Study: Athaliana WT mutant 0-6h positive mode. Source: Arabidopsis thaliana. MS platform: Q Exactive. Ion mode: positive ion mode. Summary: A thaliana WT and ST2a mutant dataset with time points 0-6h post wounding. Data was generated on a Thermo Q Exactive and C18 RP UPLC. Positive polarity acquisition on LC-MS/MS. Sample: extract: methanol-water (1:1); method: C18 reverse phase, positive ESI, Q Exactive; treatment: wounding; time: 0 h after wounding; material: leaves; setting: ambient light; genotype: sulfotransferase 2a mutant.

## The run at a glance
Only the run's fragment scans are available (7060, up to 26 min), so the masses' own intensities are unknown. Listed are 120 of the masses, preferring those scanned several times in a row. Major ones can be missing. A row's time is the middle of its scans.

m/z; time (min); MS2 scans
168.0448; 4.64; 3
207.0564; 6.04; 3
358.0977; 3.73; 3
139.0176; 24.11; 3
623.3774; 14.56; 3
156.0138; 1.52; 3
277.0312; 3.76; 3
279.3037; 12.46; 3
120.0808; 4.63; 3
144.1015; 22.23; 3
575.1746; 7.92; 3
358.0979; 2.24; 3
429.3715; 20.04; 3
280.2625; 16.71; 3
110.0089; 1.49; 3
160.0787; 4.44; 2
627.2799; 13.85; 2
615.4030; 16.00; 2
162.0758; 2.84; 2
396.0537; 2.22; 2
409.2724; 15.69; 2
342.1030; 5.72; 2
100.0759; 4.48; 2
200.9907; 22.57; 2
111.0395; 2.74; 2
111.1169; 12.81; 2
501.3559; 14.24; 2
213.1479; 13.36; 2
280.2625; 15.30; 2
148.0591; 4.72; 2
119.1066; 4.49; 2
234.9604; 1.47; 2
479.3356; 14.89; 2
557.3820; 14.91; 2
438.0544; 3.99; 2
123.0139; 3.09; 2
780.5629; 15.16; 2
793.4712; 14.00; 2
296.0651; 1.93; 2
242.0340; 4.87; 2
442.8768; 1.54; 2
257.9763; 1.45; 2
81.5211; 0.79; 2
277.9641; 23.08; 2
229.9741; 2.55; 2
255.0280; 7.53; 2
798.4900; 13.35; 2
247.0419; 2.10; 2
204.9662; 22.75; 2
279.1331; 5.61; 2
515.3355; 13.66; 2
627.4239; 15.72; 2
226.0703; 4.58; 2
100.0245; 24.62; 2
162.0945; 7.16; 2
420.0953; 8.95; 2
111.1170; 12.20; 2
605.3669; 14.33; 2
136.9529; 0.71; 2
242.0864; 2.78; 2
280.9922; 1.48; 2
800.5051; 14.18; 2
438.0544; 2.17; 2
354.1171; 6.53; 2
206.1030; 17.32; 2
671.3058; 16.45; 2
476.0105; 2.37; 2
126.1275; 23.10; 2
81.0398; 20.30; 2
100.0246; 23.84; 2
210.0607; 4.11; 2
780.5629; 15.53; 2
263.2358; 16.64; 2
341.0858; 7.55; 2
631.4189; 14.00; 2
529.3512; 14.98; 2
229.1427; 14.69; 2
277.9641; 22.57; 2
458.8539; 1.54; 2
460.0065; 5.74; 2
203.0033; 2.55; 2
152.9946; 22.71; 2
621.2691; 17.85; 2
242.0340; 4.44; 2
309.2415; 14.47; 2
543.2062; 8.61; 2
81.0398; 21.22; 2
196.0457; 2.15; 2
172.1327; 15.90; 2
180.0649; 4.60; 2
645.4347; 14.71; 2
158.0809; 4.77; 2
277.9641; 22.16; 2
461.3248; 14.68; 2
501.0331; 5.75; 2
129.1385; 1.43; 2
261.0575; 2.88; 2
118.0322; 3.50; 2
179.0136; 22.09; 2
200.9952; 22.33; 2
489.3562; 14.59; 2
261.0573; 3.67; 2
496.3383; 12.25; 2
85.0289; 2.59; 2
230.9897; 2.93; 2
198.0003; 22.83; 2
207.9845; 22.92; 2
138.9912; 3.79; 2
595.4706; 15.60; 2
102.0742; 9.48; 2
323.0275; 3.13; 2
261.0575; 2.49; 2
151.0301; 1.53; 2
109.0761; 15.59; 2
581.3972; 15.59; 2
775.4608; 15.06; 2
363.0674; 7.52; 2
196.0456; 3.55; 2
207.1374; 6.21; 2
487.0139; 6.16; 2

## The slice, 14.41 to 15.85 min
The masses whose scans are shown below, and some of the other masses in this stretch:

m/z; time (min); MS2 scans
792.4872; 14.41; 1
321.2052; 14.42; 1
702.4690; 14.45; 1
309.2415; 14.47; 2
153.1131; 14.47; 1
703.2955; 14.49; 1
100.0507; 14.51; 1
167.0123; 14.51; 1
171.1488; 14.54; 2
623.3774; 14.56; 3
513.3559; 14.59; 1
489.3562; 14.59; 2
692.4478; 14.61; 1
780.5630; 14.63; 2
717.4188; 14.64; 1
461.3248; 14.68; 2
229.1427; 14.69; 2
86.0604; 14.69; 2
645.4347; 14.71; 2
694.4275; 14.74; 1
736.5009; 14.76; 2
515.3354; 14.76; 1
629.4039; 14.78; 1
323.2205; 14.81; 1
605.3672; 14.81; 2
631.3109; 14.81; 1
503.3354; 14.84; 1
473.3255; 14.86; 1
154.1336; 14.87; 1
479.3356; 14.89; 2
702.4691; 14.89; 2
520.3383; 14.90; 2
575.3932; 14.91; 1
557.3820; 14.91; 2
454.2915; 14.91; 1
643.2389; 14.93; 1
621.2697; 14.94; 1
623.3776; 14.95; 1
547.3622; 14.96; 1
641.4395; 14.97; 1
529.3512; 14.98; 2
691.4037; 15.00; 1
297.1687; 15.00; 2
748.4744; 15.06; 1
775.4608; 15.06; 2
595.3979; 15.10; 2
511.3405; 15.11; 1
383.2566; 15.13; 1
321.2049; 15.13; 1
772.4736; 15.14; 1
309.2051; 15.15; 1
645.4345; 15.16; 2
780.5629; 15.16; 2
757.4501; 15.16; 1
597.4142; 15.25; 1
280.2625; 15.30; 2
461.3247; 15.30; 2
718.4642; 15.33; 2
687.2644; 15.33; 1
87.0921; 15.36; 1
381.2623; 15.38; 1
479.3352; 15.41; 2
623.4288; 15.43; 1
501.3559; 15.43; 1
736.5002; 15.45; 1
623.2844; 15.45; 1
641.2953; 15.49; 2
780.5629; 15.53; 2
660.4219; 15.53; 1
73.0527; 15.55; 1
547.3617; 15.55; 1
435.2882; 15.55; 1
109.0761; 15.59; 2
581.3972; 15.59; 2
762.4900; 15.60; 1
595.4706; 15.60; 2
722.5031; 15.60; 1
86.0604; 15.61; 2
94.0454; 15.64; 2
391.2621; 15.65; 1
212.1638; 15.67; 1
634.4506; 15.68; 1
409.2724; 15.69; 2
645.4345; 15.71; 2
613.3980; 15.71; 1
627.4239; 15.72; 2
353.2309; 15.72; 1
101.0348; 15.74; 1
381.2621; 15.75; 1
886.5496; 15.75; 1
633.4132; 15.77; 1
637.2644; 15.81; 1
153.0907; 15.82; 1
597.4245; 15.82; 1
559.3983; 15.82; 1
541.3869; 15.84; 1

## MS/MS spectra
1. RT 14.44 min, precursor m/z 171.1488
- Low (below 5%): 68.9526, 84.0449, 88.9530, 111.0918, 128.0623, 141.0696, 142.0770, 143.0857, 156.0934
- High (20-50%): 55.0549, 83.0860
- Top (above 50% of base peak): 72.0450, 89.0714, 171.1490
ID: Likely formula C9H18N2O ([M+H]+, ion C9H19N2O+).
Peaks:
55.0549 = C4H7+
72.0450 = C3H6NO+ (C6H13N lost)
83.0860 = C6H11+ (C3H8N2O lost)
89.0714 = C3H9N2O+ (C6H10 lost)
171.1490 = precursor
Chance of each structure for C9H18N2O [M+H]+:
3-Cyclohexyl-1,1-dimethylurea, CN(C)C(=O)NC1CCCCC1: 28%
something else: 72%

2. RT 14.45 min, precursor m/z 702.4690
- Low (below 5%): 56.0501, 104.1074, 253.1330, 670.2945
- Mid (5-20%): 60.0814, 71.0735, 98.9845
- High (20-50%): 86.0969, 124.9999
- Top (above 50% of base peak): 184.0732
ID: Ion formula probably C37H69NO9P+.
Peaks:
60.0814 = C3H10N+
86.0969 = C5H12N+
98.9845 = H4O4P+
124.9999 = C2H6O4P+
184.0732 = C5H15NO4P+

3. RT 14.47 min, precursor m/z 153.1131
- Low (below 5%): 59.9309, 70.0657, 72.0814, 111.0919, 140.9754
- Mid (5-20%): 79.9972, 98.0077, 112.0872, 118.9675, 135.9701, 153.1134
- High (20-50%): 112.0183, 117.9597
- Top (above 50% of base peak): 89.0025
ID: Ion formula probably C7H13N4+. Some main peaks are unassigned, so the spectrum may be mixed.

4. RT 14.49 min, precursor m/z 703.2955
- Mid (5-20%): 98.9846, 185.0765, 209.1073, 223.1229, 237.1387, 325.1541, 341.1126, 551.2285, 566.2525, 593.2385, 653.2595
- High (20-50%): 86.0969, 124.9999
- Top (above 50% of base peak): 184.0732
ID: By mass alone: 86.0969 C5H12N+. Formula: undetermined. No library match.

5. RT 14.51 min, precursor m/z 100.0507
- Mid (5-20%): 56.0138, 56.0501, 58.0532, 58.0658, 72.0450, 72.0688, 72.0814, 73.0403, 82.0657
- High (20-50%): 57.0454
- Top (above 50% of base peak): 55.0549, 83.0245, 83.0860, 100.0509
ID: Neutral losses: NH3 to 83.0245, HNCO to 57.0454. By mass alone: 83.0245 C3H3N2O+, 73.0403 C2H5N2O+, 72.0450 C3H6NO+, 57.0454 C2H5N2+, 56.0501 C3H6N+, 56.0138 C2H2NO+, 55.0549 C4H7+. Formula: undetermined. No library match.

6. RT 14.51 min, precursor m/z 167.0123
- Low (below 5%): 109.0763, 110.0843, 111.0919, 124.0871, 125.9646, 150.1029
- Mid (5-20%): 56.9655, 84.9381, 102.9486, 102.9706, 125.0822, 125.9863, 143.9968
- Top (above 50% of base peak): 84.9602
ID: Likely inorganic or metal-containing ion. This scan alone may not settle the call.

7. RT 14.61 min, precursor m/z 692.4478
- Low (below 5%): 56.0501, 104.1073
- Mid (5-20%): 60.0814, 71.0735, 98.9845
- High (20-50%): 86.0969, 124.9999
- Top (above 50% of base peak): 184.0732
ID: Ion formula probably C35H67NO10P+.
Peaks:
60.0814 = C3H10N+
86.0969 = C5H12N+
98.9845 = H4O4P+
124.9999 = C2H6O4P+
184.0732 = C5H15NO4P+

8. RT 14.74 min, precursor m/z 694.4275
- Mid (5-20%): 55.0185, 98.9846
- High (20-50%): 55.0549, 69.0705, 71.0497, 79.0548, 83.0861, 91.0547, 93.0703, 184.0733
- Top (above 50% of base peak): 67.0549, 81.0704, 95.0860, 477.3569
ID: Ranked ion formulas (unconfirmed): C34H65NO11P+ 0.59. If C34H65NO11P+: peaks explained: 477.3569 C29H49O5+, 184.0733 C5H15NO4P+, 98.9846 H4O4P+, 95.0860 C7H11+, 93.0703 C7H9+, 91.0547 C7H7+, 83.0861 C6H11+, 81.0704 C6H9+, 79.0548 C6H7+, 71.0497 C4H7O+, 69.0705 C5H9+, 67.0549 C5H7+, 55.0549 C4H7+, 55.0185 C3H3O+. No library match.

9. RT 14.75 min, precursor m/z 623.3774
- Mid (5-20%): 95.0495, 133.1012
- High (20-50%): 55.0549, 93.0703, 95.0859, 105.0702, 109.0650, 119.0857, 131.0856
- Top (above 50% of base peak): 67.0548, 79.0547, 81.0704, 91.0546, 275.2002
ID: Ion formula probably C34H55O10+.
Peaks:
55.0549 = C4H7+
67.0548 = C5H7+
79.0547 = C6H7+
81.0704 = C6H9+
91.0546 = C7H7+
93.0703 = C7H9+
95.0495 = C6H7O+
95.0859 = C7H11+
105.0702 = C8H9+
109.0650 = C7H9O+
119.0857 = C9H11+
131.0856 = C10H11+
133.1012 = C10H13+
275.2002 = C18H27O2+

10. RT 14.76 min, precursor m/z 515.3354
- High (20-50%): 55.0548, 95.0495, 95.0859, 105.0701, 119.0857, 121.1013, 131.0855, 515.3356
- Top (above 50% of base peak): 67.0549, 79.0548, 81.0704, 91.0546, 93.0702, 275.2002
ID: The ion is C31H47O6+.
Peaks:
55.0548 = C4H7+
67.0549 = C5H7+
79.0548 = C6H7+
81.0704 = C6H9+
91.0546 = C7H7+
93.0702 = C7H9+
95.0495 = C6H7O+
95.0859 = C7H11+
105.0701 = C8H9+
119.0857 = C9H11+
121.1013 = C9H13+
131.0855 = C10H11+
275.2002 = C18H27O2+
515.3356 = precursor

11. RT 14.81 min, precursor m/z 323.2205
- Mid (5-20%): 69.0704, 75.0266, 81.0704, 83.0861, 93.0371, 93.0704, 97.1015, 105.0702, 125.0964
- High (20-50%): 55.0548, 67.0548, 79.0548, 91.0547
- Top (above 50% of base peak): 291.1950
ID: The ion is C19H31O4+.
Peaks:
55.0548 = C4H7+
67.0548 = C5H7+
69.0704 = C5H9+
79.0548 = C6H7+
81.0704 = C6H9+
83.0861 = C6H11+
91.0547 = C7H7+
93.0704 = C7H9+
97.1015 = C7H13+
105.0702 = C8H9+
125.0964 = C8H13O+

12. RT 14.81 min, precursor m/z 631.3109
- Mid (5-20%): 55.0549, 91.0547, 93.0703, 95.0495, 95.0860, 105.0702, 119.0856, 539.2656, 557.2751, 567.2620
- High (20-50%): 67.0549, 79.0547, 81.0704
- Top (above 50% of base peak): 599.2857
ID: Ranked ion formulas (unconfirmed): C34H47O11+ 0.61. The first would be C34H46O11 as [M+H]+. If C34H47O11+: fragment formulas: 599.2857 C33H43O10+, 567.2620 C32H39O9+, 557.2751 C31H41O9+, 539.2656 C31H39O8+, 119.0856 C9H11+, 105.0702 C8H9+, 95.0860 C7H11+, 95.0495 C6H7O+, 93.0703 C7H9+, 91.0547 C7H7+, 81.0704 C6H9+, 79.0547 C6H7+, 67.0549 C5H7+, 55.0549 C4H7+. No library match.

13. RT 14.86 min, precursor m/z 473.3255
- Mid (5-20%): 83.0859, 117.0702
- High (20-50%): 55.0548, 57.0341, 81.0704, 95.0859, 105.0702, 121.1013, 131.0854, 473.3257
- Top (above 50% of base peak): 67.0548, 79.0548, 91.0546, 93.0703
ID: The ion is C29H45O5+.
Peaks:
55.0548 = C4H7+
57.0341 = C3H5O+
67.0548 = C5H7+
79.0548 = C6H7+
81.0704 = C6H9+
83.0859 = C6H11+
91.0546 = C7H7+
93.0703 = C7H9+
95.0859 = C7H11+
105.0702 = C8H9+
117.0702 = C9H9+
121.1013 = C9H13+
131.0854 = C10H11+
473.3257 = precursor

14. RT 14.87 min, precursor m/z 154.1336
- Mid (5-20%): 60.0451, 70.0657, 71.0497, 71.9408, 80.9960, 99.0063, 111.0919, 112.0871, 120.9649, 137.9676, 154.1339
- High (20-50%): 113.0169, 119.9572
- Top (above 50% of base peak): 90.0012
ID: Ion formula probably C8H16N3+. Some main peaks are unassigned, so the spectrum may be mixed.

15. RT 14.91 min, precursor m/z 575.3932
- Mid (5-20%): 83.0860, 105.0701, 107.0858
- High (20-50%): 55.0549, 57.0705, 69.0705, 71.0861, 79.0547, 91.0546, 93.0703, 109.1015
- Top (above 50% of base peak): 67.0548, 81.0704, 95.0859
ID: Likely formula C34H54O7 ([M+H]+, ion C34H55O7+).
Peaks:
55.0549 = C4H7+
57.0705 = C4H9+
67.0548 = C5H7+
69.0705 = C5H9+
71.0861 = C5H11+
79.0547 = C6H7+
81.0704 = C6H9+
83.0860 = C6H11+
91.0546 = C7H7+
93.0703 = C7H9+
95.0859 = C7H11+
105.0701 = C8H9+
107.0858 = C8H11+
109.1015 = C8H13+

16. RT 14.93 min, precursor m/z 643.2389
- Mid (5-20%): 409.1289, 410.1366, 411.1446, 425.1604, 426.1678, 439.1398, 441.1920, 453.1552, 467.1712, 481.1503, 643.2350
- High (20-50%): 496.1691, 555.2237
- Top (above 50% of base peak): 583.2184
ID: Ranked ion formulas (unconfirmed): C33H39O13+ 0.32. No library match.

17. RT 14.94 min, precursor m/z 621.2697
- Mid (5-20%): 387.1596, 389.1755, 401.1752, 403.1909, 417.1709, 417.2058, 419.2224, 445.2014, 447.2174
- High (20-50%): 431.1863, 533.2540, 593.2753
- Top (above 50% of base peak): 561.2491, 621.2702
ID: Ranked ion formulas (unconfirmed): C35H41O10+ 0.15. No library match.

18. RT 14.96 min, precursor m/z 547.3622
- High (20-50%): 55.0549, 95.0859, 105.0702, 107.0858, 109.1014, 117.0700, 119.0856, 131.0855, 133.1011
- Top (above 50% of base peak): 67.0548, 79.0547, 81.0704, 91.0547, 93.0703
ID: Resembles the [M+H]+ spectrum of Cucurbitacin q1 (CC(=O)OC(C)(C)C=CC(=O)C(C)(O)C1C(O)CC2(C)C3CC=C4C(CC(O)C(O)C4(C)C)C3(C)C(=O)CC12C, m/z 561.3422); the precursor differs by +H2 -O. That gives C32H50O7 ([M+H]+). The scaffold is a hypothesis.
Peaks:
55.0549 = C4H7+
67.0548 = C5H7+
81.0704 = C6H9+
91.0547 = C7H7+
93.0703 = C7H9+
95.0859 = C7H11+
105.0702 = C8H9+
107.0858 = C8H11+
109.1014 = C8H13+
119.0856 = C9H11+
131.0855 = C10H11+
133.1011 = C10H13+

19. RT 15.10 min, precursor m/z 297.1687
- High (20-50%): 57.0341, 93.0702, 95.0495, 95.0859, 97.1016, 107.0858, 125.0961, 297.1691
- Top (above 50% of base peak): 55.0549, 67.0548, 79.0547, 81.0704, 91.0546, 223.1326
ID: The ion is C16H25O5+.
Peaks:
55.0549 = C4H7+
57.0341 = C3H5O+
67.0548 = C5H7+
79.0547 = C6H7+
81.0704 = C6H9+
91.0546 = C7H7+
93.0702 = C7H9+
95.0495 = C6H7O+
95.0859 = C7H11+
97.1016 = C7H13+
107.0858 = C8H11+
125.0961 = C8H13O+
223.1326 = C13H19O3+ (C3H6O2 lost)
297.1691 = precursor

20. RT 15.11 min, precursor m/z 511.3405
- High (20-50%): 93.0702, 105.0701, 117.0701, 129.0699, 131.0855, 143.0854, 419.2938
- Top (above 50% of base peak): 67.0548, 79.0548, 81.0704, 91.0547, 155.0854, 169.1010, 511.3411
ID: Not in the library, but it fragments like 3-O-Acetyl-16alpha-hydroxytrametenolic acid (CC(=O)OC1CCC2(C)C3=C(CCC2C1(C)C)C1(C)CC(O)C(C(CCC=C(C)C)C(=O)O)C1(C)CC3) offset by -4.0313 = -H4. Ion C32H47O5+, neutral C32H46O5. The formula is firmer than the structure.
Peaks:
67.0548 = C5H7+
79.0548 = C6H7+
81.0704 = C6H9+
91.0547 = C7H7+
93.0702 = C7H9+
105.0701 = C8H9+
117.0701 = C9H9+
129.0699 = C10H9+
131.0855 = C10H11+
143.0854 = C11H11+
155.0854 = C12H11+
169.1010 = C13H13+
511.3411 = precursor

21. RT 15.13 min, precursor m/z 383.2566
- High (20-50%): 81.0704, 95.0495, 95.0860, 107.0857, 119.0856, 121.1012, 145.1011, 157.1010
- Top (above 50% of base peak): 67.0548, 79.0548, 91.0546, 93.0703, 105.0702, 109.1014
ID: Likely formula C25H34O3 ([M+H]+, ion C25H35O3+). Likely class: Prenol lipids.
Peaks:
67.0548 = C5H7+
79.0548 = C6H7+
81.0704 = C6H9+
91.0546 = C7H7+
93.0703 = C7H9+
95.0495 = C6H7O+
95.0860 = C7H11+
105.0702 = C8H9+
107.0857 = C8H11+
109.1014 = C8H13+
119.0856 = C9H11+
121.1012 = C9H13+
145.1011 = C11H13+
157.1010 = C12H13+
Chance of each structure for C25H34O3 [M+H]+:
5,6-epoxy-3-hydroxy-5,6-dihydro-12'-apo-beta-caroten-12'-al, CC(C=O)=CC=CC=C(C)C=CC=C(C)C=CC12OC1(C)CC(O)CC2(C)C: 16%
CC(C=O)=CC=CC=C(C)C=CC=C(C)C=C=C1C(C)(C)CC(O)CC1(C)O: 4%
CC(C=CC=C(C)C=CC1=C(C)C(=O)C(O)CC1(C)C)=CC=CC=C(C)CO (in silico): 3%
something else: 77%

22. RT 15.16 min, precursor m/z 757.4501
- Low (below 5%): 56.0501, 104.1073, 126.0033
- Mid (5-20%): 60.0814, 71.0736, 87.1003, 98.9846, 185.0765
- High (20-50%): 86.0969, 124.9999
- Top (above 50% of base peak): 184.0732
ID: By mass alone: 86.0969 C5H12N+, 60.0814 C3H10N+. Formula: undetermined. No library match.

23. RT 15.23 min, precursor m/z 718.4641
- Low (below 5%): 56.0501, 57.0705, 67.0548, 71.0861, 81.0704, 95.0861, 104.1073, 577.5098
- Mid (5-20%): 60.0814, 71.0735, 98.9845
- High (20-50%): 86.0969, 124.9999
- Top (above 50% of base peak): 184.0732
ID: Ranked ion formulas (unconfirmed): C37H69NO10P+ 0.71. The first would be C37H68NO10P as [M+H]+. If C37H69NO10P+: assigned ions: 184.0732 C5H15NO4P+, 124.9999 C2H6O4P+, 98.9845 H4O4P+, 86.0969 C5H12N+, 60.0814 C3H10N+. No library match.

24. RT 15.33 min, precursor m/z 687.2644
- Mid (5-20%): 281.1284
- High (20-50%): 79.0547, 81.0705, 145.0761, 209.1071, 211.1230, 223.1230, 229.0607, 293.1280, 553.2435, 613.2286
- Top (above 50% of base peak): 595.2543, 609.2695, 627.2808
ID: By mass alone: 145.0761 C9H9N2+, 81.0705 C6H9+, 79.0547 C6H7+. Ranked ion formulas (unconfirmed): C36H39N4O10+ 0.09. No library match.

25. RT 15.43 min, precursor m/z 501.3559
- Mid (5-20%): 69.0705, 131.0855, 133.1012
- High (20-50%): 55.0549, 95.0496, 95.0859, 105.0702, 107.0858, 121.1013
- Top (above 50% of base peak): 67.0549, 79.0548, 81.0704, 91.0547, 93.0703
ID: The ion is C31H49O5+.
Peaks:
55.0549 = C4H7+
67.0549 = C5H7+
69.0705 = C5H9+
79.0548 = C6H7+
81.0704 = C6H9+
91.0547 = C7H7+
93.0703 = C7H9+
95.0496 = C6H7O+
95.0859 = C7H11+
105.0702 = C8H9+
107.0858 = C8H11+
121.1013 = C9H13+
131.0855 = C10H11+
133.1012 = C10H13+

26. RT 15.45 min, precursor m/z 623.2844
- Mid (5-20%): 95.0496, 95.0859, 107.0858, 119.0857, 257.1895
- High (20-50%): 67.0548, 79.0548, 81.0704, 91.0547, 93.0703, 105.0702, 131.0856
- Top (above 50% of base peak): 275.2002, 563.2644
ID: The ion is C36H39N4O6+. Another ion of the same compound would help confirm this.
Peaks:
67.0548 = C5H7+
79.0548 = C6H7+
81.0704 = C6H9+
91.0547 = C7H7+
93.0703 = C7H9+
95.0496 = C6H7O+
95.0859 = C7H11+
105.0702 = C8H9+
107.0858 = C8H11+
119.0857 = C9H11+
131.0856 = C10H11+
257.1895 = C16H23N3+•

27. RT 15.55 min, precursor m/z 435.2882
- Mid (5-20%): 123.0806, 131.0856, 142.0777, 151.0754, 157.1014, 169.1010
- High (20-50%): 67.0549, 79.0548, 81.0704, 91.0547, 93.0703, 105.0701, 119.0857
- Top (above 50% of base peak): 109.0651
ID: Ion formula probably C29H39O3+.
Peaks:
67.0549 = C5H7+
79.0548 = C6H7+
81.0704 = C6H9+
91.0547 = C7H7+
93.0703 = C7H9+
105.0701 = C8H9+
109.0651 = C7H9O+
119.0857 = C9H11+
123.0806 = C8H11O+
131.0856 = C10H11+
142.0777 = C11H10+•
151.0754 = C9H11O2+
157.1014 = C12H13+
169.1010 = C13H13+

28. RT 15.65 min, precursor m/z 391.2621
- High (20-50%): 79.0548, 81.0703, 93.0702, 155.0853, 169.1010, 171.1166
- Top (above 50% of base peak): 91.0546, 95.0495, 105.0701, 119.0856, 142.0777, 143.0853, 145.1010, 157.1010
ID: The ion is C27H35O2+. Another ion of the same compound would help confirm this.
Peaks:
79.0548 = C6H7+
81.0703 = C6H9+
91.0546 = C7H7+
93.0702 = C7H9+
95.0495 = C6H7O+
105.0701 = C8H9+
119.0856 = C9H11+
142.0777 = C11H10+•
143.0853 = C11H11+
145.1010 = C11H13+
155.0853 = C12H11+
157.1010 = C12H13+
169.1010 = C13H13+
171.1166 = C13H15+

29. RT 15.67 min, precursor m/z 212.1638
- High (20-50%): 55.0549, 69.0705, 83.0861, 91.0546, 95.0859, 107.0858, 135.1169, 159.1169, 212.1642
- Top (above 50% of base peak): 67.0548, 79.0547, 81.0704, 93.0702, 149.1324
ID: The ion is C12H22NO2+.
Peaks:
55.0549 = C4H7+
67.0548 = C5H7+
69.0705 = C5H9+
79.0547 = C6H7+
81.0704 = C6H9+
83.0861 = C6H11+
91.0546 = C7H7+
93.0702 = C7H9+
95.0859 = C7H11+
107.0858 = C8H11+
135.1169 = C10H15+ (C2H7NO2 lost)
149.1324 = C11H17+ (CH5NO2 lost)
159.1169 = C12H15+ (2 H2O + NH3 lost)
212.1642 = precursor
Chance of each structure:
12-amino-12-oxododecanoic acid, NC(=O)CCCCCCCCCCC(=O)O as [M+H-H2O]+ (in silico): 6%
azacyclotridecane-2,13-dione, O=C1CCCCCCCCCCC(=O)N1 as [M+H]+: 6%
something else: 88%

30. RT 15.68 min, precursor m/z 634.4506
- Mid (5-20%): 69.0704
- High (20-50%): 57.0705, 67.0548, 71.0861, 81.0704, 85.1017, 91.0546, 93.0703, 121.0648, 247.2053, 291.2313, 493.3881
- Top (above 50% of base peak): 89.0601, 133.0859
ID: The ion is C33H64NO10+.
Peaks:
57.0705 = C4H9+
67.0548 = C5H7+
69.0704 = C5H9+
71.0861 = C5H11+
81.0704 = C6H9+
85.1017 = C6H13+
89.0601 = C4H9O2+
91.0546 = C7H7+
93.0703 = C7H9+
121.0648 = C8H9O+
133.0859 = C6H13O3+
493.3881 = C30H53O5+

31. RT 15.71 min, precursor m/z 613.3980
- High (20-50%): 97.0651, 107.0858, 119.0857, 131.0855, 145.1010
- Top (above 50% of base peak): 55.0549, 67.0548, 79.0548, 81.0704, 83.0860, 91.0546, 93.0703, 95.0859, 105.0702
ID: By mass alone: 145.1010 C11H13+, 131.0855 C10H11+, 119.0857 C9H11+, 107.0858 C8H11+, 105.0702 C8H9+, 97.0651 C6H9O+, 95.0859 C7H11+, 93.0703 C7H9+, 91.0546 C7H7+, 83.0860 C6H11+, 81.0704 C6H9+, 79.0548 C6H7+, 67.0548 C5H7+, 55.0549 C4H7+. Ranked ion formulas (unconfirmed): C39H53N2O4+ 0.27. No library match.

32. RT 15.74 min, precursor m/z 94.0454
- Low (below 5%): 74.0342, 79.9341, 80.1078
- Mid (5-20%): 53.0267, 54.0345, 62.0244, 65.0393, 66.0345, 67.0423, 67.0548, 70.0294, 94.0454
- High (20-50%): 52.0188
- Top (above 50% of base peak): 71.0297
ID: Formula: undetermined. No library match.

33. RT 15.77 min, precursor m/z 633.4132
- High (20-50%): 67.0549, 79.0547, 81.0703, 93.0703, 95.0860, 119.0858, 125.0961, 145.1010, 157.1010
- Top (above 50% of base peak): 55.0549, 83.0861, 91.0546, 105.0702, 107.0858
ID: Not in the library, but it fragments like Fucoxanthin (CC(=O)OC1CC(C)(C)C(=C=CC(C)=CC=CC(C)=CC=CC=C(C)C=CC=C(C)C(=O)CC23OC2(C)CC(O)CC3(C)C)C(C)(O)C1) offset by -26.0157 = -C2H2. That gives C40H56O6 ([M+H]+). The link is tentative.
Peaks:
55.0549 = C4H7+
67.0549 = C5H7+
79.0547 = C6H7+
81.0703 = C6H9+
83.0861 = C6H11+
91.0546 = C7H7+
93.0703 = C7H9+
95.0860 = C7H11+
105.0702 = C8H9+
107.0858 = C8H11+
119.0858 = C9H11+
145.1010 = C11H13+
157.1010 = C12H13+

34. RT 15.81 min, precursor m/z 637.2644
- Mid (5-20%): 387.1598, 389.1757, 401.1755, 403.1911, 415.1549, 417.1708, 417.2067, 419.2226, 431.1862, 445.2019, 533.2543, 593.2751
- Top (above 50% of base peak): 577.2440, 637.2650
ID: Likely formula C36H36N4O7 ([M+H]+, ion C36H37N4O7+).
Peaks:
387.1598 = C25H23O4+
401.1755 = C26H25O4+
417.2067 = C27H29O4+
577.2440 = C34H33N4O5+ (C2H4O2 lost)
593.2751 = C35H37N4O5+ (CO2 lost)
637.2650 = precursor

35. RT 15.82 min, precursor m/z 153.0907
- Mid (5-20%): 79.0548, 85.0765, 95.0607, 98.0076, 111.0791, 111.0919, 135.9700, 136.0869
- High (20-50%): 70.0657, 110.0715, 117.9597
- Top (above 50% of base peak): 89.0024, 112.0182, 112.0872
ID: By mass alone: 136.0869 C7H10N3+, 112.0872 C5H10N3+, 111.0919 C6H11N2+, 110.0715 C5H8N3+, 95.0607 C5H7N2+, 85.0765 C4H9N2+, 79.0548 C6H7+. Formula: undetermined. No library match.

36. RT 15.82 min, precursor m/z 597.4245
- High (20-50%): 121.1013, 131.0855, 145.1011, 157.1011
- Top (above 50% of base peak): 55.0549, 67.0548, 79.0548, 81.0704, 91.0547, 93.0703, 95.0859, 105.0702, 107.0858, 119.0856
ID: By mass alone: 157.1011 C12H13+, 145.1011 C11H13+, 131.0855 C10H11+, 121.1013 C9H13+, 119.0856 C9H11+, 107.0858 C8H11+, 105.0702 C8H9+, 95.0859 C7H11+, 93.0703 C7H9+, 91.0547 C7H7+, 81.0704 C6H9+, 79.0548 C6H7+, 67.0548 C5H7+, 55.0549 C4H7+. Formula: undetermined. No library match.

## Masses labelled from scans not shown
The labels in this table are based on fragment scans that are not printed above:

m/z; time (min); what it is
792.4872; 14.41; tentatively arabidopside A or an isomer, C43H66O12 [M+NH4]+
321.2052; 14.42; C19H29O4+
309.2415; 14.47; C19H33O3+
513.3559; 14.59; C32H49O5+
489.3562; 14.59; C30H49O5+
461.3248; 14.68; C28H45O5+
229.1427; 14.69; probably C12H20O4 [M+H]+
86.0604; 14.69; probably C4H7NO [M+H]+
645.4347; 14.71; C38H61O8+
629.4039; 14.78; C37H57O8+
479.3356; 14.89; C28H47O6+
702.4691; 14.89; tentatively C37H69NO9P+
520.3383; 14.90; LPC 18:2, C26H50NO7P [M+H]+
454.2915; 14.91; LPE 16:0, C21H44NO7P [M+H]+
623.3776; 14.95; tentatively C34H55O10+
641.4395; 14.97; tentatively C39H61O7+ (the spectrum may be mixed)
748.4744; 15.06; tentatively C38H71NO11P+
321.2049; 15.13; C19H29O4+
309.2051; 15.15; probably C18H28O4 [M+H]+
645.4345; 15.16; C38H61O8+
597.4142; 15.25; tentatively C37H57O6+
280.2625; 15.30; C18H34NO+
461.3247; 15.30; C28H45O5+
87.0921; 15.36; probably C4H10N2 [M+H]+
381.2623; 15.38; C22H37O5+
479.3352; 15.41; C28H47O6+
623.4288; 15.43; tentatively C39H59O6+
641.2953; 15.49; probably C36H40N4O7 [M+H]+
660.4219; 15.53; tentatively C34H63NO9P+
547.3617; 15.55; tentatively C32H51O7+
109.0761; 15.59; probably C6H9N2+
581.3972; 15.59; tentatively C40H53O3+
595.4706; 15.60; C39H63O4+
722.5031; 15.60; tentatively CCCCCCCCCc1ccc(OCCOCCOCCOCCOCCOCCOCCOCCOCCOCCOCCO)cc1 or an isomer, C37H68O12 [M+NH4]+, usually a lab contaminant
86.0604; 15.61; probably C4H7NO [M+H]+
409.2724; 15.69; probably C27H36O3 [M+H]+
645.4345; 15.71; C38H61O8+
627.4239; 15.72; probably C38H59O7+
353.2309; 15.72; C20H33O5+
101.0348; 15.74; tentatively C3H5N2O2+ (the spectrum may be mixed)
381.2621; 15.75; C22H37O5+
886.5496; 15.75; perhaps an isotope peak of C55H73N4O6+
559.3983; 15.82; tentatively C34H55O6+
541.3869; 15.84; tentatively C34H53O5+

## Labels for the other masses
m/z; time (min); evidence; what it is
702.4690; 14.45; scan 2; tentatively C37H69NO9P+
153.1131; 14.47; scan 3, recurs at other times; tentatively C7H13N4+ (the spectrum may be mixed) (perhaps background, or a peak's tail)
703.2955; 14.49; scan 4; not assigned
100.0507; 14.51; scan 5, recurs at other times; not assigned (perhaps background, or a peak's tail)
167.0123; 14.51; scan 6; probably an inorganic or metal-containing ion
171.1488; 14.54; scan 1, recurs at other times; probably C9H18N2O [M+H]+ (perhaps background, or a peak's tail)
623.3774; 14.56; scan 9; tentatively C34H55O10+
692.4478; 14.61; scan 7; tentatively C35H67NO10P+
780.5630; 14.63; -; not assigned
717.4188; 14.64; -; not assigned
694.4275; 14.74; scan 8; not assigned
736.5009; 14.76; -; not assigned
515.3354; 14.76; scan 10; C31H47O6+
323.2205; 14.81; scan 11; C19H31O4+
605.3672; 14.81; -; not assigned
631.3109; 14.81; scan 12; not assigned
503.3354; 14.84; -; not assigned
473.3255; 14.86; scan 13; C29H45O5+
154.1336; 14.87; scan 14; tentatively C8H16N3+ (the spectrum may be mixed)
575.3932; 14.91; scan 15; probably C34H54O7 [M+H]+
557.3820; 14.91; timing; probably [M+H-H2O]+ of the molecule that gives 575.3932 (C34H54O7)
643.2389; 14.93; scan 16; not assigned
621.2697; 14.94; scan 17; not assigned
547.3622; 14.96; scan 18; probably C32H50O7 [M+H]+
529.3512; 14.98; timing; probably [M+H-H2O]+ of the molecule that gives 547.3622 (C32H50O7)
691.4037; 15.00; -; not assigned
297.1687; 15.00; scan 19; C16H25O5+
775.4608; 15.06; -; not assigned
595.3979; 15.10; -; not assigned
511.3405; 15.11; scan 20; C32H47O5+
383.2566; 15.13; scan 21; probably C25H34O3 [M+H]+
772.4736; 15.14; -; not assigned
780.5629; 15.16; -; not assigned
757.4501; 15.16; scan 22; not assigned
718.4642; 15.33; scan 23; not assigned
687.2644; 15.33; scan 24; not assigned
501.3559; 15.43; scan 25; C31H49O5+
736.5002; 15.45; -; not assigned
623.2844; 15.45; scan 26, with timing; probably [M+H-H2O]+ of the molecule that gives 641.2953 (C36H40N4O7)
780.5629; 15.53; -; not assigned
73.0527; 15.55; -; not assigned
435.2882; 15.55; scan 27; tentatively C29H39O3+
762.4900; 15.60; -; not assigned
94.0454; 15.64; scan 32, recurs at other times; not assigned (perhaps background, or a peak's tail)
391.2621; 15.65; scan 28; probably C27H35O2+
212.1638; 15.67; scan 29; C12H22NO2+
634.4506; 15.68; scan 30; C33H64NO10+
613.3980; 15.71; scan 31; not assigned
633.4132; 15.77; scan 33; probably C40H56O6 [M+H]+
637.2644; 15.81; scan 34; probably C36H36N4O7 [M+H]+
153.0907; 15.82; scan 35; not assigned
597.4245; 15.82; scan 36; not assigned

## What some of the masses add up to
- At 14.91 min, 2 masses probably come from one molecule, C34H54O7: 575.3932 [M+H]+ and 557.3820 [M+H-H2O]+.
- At 14.96 min, 2 masses probably come from one molecule, C32H50O7: 547.3622 [M+H]+ and 529.3512 [M+H-H2O]+.
- At 15.49 min, 2 masses probably come from one molecule, C36H40N4O7: 641.2953 [M+H]+ and 623.2844 [M+H-H2O]+.